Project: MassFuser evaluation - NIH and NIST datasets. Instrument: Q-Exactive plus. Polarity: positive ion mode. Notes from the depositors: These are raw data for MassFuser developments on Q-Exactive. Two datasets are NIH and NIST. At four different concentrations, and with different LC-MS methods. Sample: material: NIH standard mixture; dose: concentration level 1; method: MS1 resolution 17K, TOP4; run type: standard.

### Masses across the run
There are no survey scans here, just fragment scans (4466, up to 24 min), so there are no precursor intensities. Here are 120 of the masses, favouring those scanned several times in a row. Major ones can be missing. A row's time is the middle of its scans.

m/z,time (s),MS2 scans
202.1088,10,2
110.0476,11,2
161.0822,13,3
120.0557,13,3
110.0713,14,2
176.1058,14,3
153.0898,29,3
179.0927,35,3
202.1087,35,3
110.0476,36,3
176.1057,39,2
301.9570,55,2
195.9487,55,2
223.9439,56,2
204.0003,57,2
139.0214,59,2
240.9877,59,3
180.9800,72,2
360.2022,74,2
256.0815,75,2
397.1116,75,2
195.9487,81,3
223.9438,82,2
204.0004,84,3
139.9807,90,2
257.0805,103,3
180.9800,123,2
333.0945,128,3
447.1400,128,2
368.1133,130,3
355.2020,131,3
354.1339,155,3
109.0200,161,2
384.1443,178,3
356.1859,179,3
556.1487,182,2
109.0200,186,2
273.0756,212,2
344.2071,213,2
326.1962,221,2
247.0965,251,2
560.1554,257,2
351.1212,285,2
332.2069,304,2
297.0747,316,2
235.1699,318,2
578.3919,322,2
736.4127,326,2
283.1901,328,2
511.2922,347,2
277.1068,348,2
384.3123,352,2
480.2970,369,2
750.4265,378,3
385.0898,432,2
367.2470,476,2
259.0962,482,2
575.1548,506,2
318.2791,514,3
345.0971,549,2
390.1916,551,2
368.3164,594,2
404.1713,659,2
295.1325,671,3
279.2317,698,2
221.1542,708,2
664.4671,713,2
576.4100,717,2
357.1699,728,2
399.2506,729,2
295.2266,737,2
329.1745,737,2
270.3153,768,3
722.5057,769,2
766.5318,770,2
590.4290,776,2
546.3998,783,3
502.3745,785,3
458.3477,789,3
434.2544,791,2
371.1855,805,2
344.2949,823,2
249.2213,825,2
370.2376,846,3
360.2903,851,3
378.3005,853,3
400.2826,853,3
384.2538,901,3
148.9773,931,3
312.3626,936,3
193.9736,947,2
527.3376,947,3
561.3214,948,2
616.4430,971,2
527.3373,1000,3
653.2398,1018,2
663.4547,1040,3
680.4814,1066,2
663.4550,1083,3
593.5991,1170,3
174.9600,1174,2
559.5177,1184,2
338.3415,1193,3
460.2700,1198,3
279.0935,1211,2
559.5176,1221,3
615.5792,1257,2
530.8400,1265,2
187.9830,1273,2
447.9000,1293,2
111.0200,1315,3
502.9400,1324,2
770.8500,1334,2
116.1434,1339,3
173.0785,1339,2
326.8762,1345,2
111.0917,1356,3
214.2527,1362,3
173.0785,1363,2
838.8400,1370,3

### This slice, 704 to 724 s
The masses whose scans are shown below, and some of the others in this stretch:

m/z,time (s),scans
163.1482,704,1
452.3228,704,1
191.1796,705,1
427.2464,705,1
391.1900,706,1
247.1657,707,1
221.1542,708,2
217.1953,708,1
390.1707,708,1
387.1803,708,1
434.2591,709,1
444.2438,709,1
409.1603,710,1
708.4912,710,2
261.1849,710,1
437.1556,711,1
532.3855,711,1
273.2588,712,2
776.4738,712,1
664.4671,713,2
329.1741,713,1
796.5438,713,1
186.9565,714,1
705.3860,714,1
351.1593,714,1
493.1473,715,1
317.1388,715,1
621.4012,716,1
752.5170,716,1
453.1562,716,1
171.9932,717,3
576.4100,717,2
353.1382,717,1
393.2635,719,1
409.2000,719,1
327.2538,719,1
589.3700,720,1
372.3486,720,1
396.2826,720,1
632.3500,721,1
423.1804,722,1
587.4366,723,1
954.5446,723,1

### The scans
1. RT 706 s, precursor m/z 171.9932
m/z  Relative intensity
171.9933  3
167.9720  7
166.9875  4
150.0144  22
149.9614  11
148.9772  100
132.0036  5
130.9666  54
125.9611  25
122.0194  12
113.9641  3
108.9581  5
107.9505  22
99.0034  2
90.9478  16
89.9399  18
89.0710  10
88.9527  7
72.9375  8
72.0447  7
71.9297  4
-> Likely inorganic or metal-containing ion.

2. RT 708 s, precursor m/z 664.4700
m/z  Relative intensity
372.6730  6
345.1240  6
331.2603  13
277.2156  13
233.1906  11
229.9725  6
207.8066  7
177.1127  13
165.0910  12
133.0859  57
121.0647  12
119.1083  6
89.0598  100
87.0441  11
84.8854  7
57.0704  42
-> Low-mass fragments fit 89.0598 C4H9O2+, 87.0441 C4H7O2+, 57.0704 C4H9+.

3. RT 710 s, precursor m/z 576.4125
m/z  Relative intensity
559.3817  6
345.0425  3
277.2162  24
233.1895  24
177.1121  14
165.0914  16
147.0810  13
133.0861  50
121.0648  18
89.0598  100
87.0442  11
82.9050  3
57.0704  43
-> [M+NH4]+ of C30H54O9; best candidate, uncertain: Anapoe-X-114, CC(C)(C)CC(C)(C)c1ccc(OCCOCCOCCOCCOCCOCCOCCOCCO)cc1.
Ranked candidates for C30H54O9 [M+NH4]+: Anapoe-X-114, CC(C)(C)CC(C)(C)c1ccc(OCCOCCOCCOCCOCCOCCOCCOCCO)cc1, p=53%; CCCCCCCCc1ccc(OCCOCCOCCOCCOCCOCCOCCOCCO)cc1, p=11%; not listed, p=36%
Peaks: 57.0704 C4H9+; 87.0442 C4H7O2+; 89.0598 C4H9O2+; 121.0648 C8H9O+; 133.0861 C6H13O3+; 147.0810 C10H11O+; 165.0914 C10H13O2+; 177.1121 C8H17O4+; 233.1895 C16H25O+; 277.2162 C18H29O2+

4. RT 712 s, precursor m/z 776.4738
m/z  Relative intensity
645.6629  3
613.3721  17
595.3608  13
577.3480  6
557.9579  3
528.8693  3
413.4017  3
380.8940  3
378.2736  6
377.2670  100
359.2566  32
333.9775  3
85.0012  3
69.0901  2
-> Ion formula probably C37H71NNaO14+. This ion alone may not settle the call.
Peaks: 359.2566 C21H36NaO3+; 377.2670 C21H38NaO4+

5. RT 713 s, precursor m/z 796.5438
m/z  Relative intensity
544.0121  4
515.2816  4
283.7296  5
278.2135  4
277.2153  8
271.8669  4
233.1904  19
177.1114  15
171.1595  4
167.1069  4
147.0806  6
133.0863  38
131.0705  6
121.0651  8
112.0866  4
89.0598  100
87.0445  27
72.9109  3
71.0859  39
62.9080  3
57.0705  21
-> Ion C40H78NO14+, likely [M+NH4]+ of C40H74O14; structure open.
Ranked candidates for C40H74O14 [M+NH4]+: Triton X-100.13, CC(C)(C)CC(C)(C)c1ccc(OCCOCCOCCOCCOCCOCCOCCOCCOCCOCCOCCOCCOCCO)cc1, p=48%; CCCCCCCCc1ccc(OCCOCCOCCOCCOCCOCCOCCOCCOCCOCCOCCOCCOCCO)cc1, p=15%; not listed, p=37%
Peaks: 57.0705 C4H9+; 71.0859 C5H11+; 87.0445 C4H7O2+; 89.0598 C4H9O2+; 121.0651 C8H9O+; 131.0705 C6H11O3+; 133.0863 C6H13O3+; 147.0806 C10H11O+; 177.1114 C8H17O4+; 233.1904 C16H25O+; 277.2153 C18H29O2+

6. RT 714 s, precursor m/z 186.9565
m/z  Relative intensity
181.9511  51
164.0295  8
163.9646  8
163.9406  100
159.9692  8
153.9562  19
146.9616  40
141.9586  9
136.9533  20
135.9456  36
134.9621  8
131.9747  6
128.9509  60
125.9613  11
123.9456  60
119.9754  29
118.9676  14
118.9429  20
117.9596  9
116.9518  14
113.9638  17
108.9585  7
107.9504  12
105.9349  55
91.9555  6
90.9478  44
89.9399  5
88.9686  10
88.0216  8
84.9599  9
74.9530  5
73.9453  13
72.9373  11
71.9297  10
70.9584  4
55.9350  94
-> Likely inorganic or metal-containing ion.

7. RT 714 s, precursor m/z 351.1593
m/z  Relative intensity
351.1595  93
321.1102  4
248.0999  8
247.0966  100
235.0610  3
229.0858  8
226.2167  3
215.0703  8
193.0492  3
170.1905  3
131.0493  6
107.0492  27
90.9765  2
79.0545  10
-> Ion C22H23O4+, likely [M+H]+ of C22H22O4; structure open. Class: Flavonoids.
Peaks: 79.0545 C6H7+; 107.0492 C7H7O+; 131.0493 C9H7O+; 215.0703 C13H11O3+; 229.0858 C14H13O3+; 247.0966 C14H15O4+; 351.1595 C22H23O4+ (precursor)

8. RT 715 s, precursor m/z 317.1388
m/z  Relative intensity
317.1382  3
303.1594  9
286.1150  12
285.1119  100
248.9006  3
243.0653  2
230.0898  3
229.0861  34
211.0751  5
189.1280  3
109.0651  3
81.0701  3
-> Composition C18H21O5+; not identified further.
Peaks: 211.0751 C14H11O2+; 229.0861 C14H13O3+; 285.1119 C17H17O4+; 317.1382 C18H21O5+ (precursor)

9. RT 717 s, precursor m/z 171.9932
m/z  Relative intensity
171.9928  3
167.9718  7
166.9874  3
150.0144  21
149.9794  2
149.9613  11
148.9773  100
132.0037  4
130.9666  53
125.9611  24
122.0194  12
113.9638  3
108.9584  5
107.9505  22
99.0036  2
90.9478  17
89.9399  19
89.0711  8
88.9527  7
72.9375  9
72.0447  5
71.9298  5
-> Likely inorganic or metal-containing ion.

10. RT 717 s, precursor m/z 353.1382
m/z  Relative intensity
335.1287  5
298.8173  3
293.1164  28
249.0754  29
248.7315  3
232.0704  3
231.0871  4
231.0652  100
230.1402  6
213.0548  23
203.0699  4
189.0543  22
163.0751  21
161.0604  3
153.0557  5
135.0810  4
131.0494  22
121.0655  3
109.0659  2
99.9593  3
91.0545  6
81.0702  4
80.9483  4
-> Composition C21H21O5+; not identified further.
Peaks: 81.0702 C6H9+; 91.0545 C7H7+; 131.0494 C9H7O+; 153.0557 C8H9O3+; 163.0751 C10H11O2+; 189.0543 C11H9O3+; 203.0699 C12H11O3+; 213.0548 C13H9O3+; 231.0652 C13H11O4+; 249.0754 C13H13O5+; 293.1164 C19H17O3+; 335.1287 C21H19O4+

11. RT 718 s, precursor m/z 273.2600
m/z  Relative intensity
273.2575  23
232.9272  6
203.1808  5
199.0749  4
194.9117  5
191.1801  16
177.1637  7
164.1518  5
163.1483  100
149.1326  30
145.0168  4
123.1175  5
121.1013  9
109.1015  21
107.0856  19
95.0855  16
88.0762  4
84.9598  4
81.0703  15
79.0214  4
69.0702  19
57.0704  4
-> Low-mass fragments fit 123.1175 C9H15+, 81.0703 C6H9+, 69.0702 C5H9+.

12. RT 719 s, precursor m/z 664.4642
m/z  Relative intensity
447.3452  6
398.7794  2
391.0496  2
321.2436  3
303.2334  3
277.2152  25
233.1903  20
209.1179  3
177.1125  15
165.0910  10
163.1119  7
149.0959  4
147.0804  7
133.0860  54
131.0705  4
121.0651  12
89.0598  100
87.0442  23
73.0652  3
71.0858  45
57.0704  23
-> Level 3: related to the [M+NH4]+ ion of Nonoxynol-9, CCCCCCCCCc1ccc(OCCOCCOCCOCCOCCOCCOCCOCCOCCO)cc1, with +CH2O (+30.0106 Da). That gives C34H62O11 ([M+NH4]+). The formula is firmer than the structure.
Peaks: 57.0704 C4H9+; 71.0858 C5H11+; 87.0442 C4H7O2+; 89.0598 C4H9O2+; 121.0651 C8H9O+; 131.0705 C6H11O3+; 133.0860 C6H13O3+; 147.0804 C10H11O+; 149.0959 C10H13O+; 163.1119 C11H15O+; 165.0910 C10H13O2+; 177.1125 C8H17O4+; 209.1179 C12H17O3+; 277.2152 C18H29O2+; 303.2334 C20H31O2+; 321.2436 C20H33O3+

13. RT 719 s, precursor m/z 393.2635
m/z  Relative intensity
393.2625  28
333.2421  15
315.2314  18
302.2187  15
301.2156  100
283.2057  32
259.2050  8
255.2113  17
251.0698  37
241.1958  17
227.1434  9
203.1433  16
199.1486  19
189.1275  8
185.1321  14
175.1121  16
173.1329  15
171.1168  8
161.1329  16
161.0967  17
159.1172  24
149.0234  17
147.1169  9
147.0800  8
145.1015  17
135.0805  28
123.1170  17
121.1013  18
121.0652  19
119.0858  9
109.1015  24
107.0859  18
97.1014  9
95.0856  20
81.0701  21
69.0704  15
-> Ion C23H37O5+, likely [M+H]+ of C23H36O5; structure open.
Ranked candidates for C23H36O5 [M+H]+: COC(=O)CC(C)CCC1(C)C(C)C(OC(C)=O)CC2(C)C(C)=CC(=O)CC21 (in silico), p=7%; COC(=O)CC(C)CCC1(C)C(C)CCC2(C)C(COC(C)=O)=CC(=O)CC21 (in silico), p=4%; COC(=O)CC(C)CCC1=C(C)C(=O)C(OC(C)=O)C2C(C)(C)CCCC12C, p=3%; not listed, p=86%
Peaks: 69.0704 C5H9+; 81.0701 C6H9+; 95.0856 C7H11+; 97.1014 C7H13+; 107.0859 C8H11+; 109.1015 C8H13+; 119.0858 C9H11+; 121.0652 C8H9O+; 121.1013 C9H13+; 123.1170 C9H15+; 135.0805 C9H11O+; 145.1015 C11H13+; 147.0800 C10H11O+; 147.1169 C11H15+; 149.0234 C8H5O3+; 159.1172 C12H15+; 161.0967 C11H13O+; 161.1329 C12H17+; 171.1168 C13H15+; 173.1329 C13H17+; 175.1121 C12H15O+; 185.1321 C14H17+; 189.1275 C13H17O+; 199.1486 C15H19+; 203.1433 C14H19O+; 241.1958 C18H25+; 255.2113 C19H27+; 259.2050 C18H27O+; 283.2057 C20H27O+; 301.2156 C20H29O2+; 315.2314 C21H31O2+; 333.2421 C21H33O3+; 393.2625 C23H37O5+ (precursor)

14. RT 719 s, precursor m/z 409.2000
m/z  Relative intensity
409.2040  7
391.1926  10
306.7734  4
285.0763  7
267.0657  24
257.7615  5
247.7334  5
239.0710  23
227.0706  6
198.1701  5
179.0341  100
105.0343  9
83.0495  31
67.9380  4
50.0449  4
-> Composition C25H29O5+; not identified further.
Peaks: 83.0495 C5H7O+; 105.0343 C7H5O+; 179.0341 C9H7O4+; 227.0706 C14H11O3+; 239.0710 C15H11O3+; 267.0657 C16H11O4+; 285.0763 C16H13O5+; 391.1926 C25H27O4+; 409.2040 C25H29O5+ (precursor)

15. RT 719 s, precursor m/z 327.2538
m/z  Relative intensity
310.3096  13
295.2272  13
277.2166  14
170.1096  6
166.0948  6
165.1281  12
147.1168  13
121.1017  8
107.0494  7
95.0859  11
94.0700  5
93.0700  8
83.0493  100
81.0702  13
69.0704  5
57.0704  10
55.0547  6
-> Ion formula probably C19H35O4+.
Peaks: 55.0547 C4H7+; 57.0704 C4H9+; 69.0704 C5H9+; 81.0702 C6H9+; 83.0493 C5H7O+; 93.0700 C7H9+; 95.0859 C7H11+; 107.0494 C7H7O+; 121.1017 C9H13+; 147.1168 C11H15+; 165.1281 C11H17O+; 277.2166 C18H29O2+; 295.2272 C18H31O3+

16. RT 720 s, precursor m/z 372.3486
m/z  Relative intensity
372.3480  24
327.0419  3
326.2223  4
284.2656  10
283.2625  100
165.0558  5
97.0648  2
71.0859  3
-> [M]+ of C22H46NO3; probably 2-hexadecanoyloxyethyl-(2-hydroxyethyl)-dimethylazanium, CCCCCCCCCCCCCCCC(=O)OCC[N+](C)(C)CCO or a near isomer.
Peaks: 283.2625 C18H35O2+; 372.3480 C22H46NO3+ (precursor)

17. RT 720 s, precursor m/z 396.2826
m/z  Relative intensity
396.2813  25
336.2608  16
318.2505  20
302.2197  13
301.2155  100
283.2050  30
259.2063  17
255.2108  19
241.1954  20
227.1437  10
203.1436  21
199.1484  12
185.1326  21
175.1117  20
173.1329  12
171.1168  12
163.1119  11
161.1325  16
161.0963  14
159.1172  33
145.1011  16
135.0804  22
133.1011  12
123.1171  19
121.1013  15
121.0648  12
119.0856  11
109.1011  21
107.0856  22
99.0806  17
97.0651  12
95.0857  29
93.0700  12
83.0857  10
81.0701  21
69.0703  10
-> Losses from the precursor: C2H4O2 to 336.2608. Low-mass fragments fit 173.1329 C13H17+, 171.1168 C13H15+, 163.1119 C11H15O+, 161.1325 C12H17+, 159.1172 C12H15+, 145.1011 C11H13+, 133.1011 C10H13+, 123.1171 C9H15+, 121.1013 C9H13+, 121.0648 C8H9O+, 119.0856 C9H11+, 109.1011 C8H13+, 107.0856 C8H11+, 99.0806 C6H11O+, 97.0651 C6H9O+, 95.0857 C7H11+, 93.0700 C7H9+, 83.0857 C6H11+, 81.0701 C6H9+, 69.0703 C5H9+.

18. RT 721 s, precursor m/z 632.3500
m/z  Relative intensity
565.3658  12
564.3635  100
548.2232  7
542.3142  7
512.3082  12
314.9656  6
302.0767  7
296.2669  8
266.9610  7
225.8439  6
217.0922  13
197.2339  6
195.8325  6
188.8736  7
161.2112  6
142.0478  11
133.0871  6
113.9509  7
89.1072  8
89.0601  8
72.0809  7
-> Low-mass fragments fit 89.1072 C4H13N2+, 89.0601 C4H9O2+, 72.0809 C4H10N+.

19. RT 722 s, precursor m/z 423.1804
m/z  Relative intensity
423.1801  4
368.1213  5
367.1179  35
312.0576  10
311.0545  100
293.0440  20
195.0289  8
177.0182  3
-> [M+H]+, C25H26O6, CC(C)=CCc1c(O)c(CC=C(C)C)c2occ(-c3ccc(O)cc3O)c(=O)c2c1O, 8-prenylluteone [level 2] Ambiguous: 3-(3,4-dihydroxyphenyl)-5,7-dihydroxy-6,8-bis(3-methylbut-2-enyl)chromen-4-one (CC(C)=CCc1c(O)c(CC=C(C)C)c2occ(-c3ccc(O)c(O)c3)c(=O)c2c1O) fits too.
Peaks: 177.0182 C9H5O4+; 195.0289 C9H7O5+; 293.0440 C17H9O5+; 311.0545 C17H11O6+; 367.1179 C21H19O6+; 423.1801 C25H27O6+ (precursor)

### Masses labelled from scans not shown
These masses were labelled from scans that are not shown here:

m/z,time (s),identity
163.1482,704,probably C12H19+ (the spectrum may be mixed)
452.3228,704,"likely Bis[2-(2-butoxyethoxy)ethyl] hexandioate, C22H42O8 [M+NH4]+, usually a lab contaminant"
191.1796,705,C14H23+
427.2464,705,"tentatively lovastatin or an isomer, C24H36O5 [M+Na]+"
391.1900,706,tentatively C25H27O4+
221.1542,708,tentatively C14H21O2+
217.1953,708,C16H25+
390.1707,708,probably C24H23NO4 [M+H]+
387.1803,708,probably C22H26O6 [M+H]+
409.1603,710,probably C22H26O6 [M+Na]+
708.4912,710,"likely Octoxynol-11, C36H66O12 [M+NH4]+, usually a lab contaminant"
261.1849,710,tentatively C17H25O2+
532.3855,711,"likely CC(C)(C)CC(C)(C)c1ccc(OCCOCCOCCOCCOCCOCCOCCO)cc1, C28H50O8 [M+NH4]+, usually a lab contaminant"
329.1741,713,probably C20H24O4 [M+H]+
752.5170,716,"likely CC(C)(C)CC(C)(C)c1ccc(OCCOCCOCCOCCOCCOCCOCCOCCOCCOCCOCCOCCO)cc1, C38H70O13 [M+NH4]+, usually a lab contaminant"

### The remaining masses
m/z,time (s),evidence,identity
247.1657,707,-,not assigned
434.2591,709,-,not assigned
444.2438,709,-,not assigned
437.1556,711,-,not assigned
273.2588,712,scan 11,not assigned
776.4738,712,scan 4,tentatively C37H71NNaO14+
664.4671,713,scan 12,probably C34H62O11 [M+NH4]+
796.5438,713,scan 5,probably C40H74O14 [M+NH4]+
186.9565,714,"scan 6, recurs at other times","probably an inorganic or metal-containing ion (perhaps background, or a peak's tail)"
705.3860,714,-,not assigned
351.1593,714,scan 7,probably C22H22O4 [M+H]+
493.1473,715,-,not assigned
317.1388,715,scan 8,C18H21O5+
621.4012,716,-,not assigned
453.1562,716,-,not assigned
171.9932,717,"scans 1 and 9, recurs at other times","probably an inorganic or metal-containing ion (perhaps background, or a peak's tail)"
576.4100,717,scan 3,"tentatively Anapoe-X-114, C30H54O9 [M+NH4]+, usually a lab contaminant"
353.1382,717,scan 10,C21H21O5+
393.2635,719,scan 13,probably C23H36O5 [M+H]+
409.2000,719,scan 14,C25H29O5+
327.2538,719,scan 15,tentatively C19H35O4+
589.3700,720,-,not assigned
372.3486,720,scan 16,"likely 2-hexadecanoyloxyethyl-(2-hydroxyethyl)-dimethylazanium or an isomer, C22H46NO3 [M]+"
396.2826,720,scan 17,not assigned
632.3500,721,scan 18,not assigned
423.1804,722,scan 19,"putatively 8-prenylluteone or an isomer, C25H26O6 [M+H]+"
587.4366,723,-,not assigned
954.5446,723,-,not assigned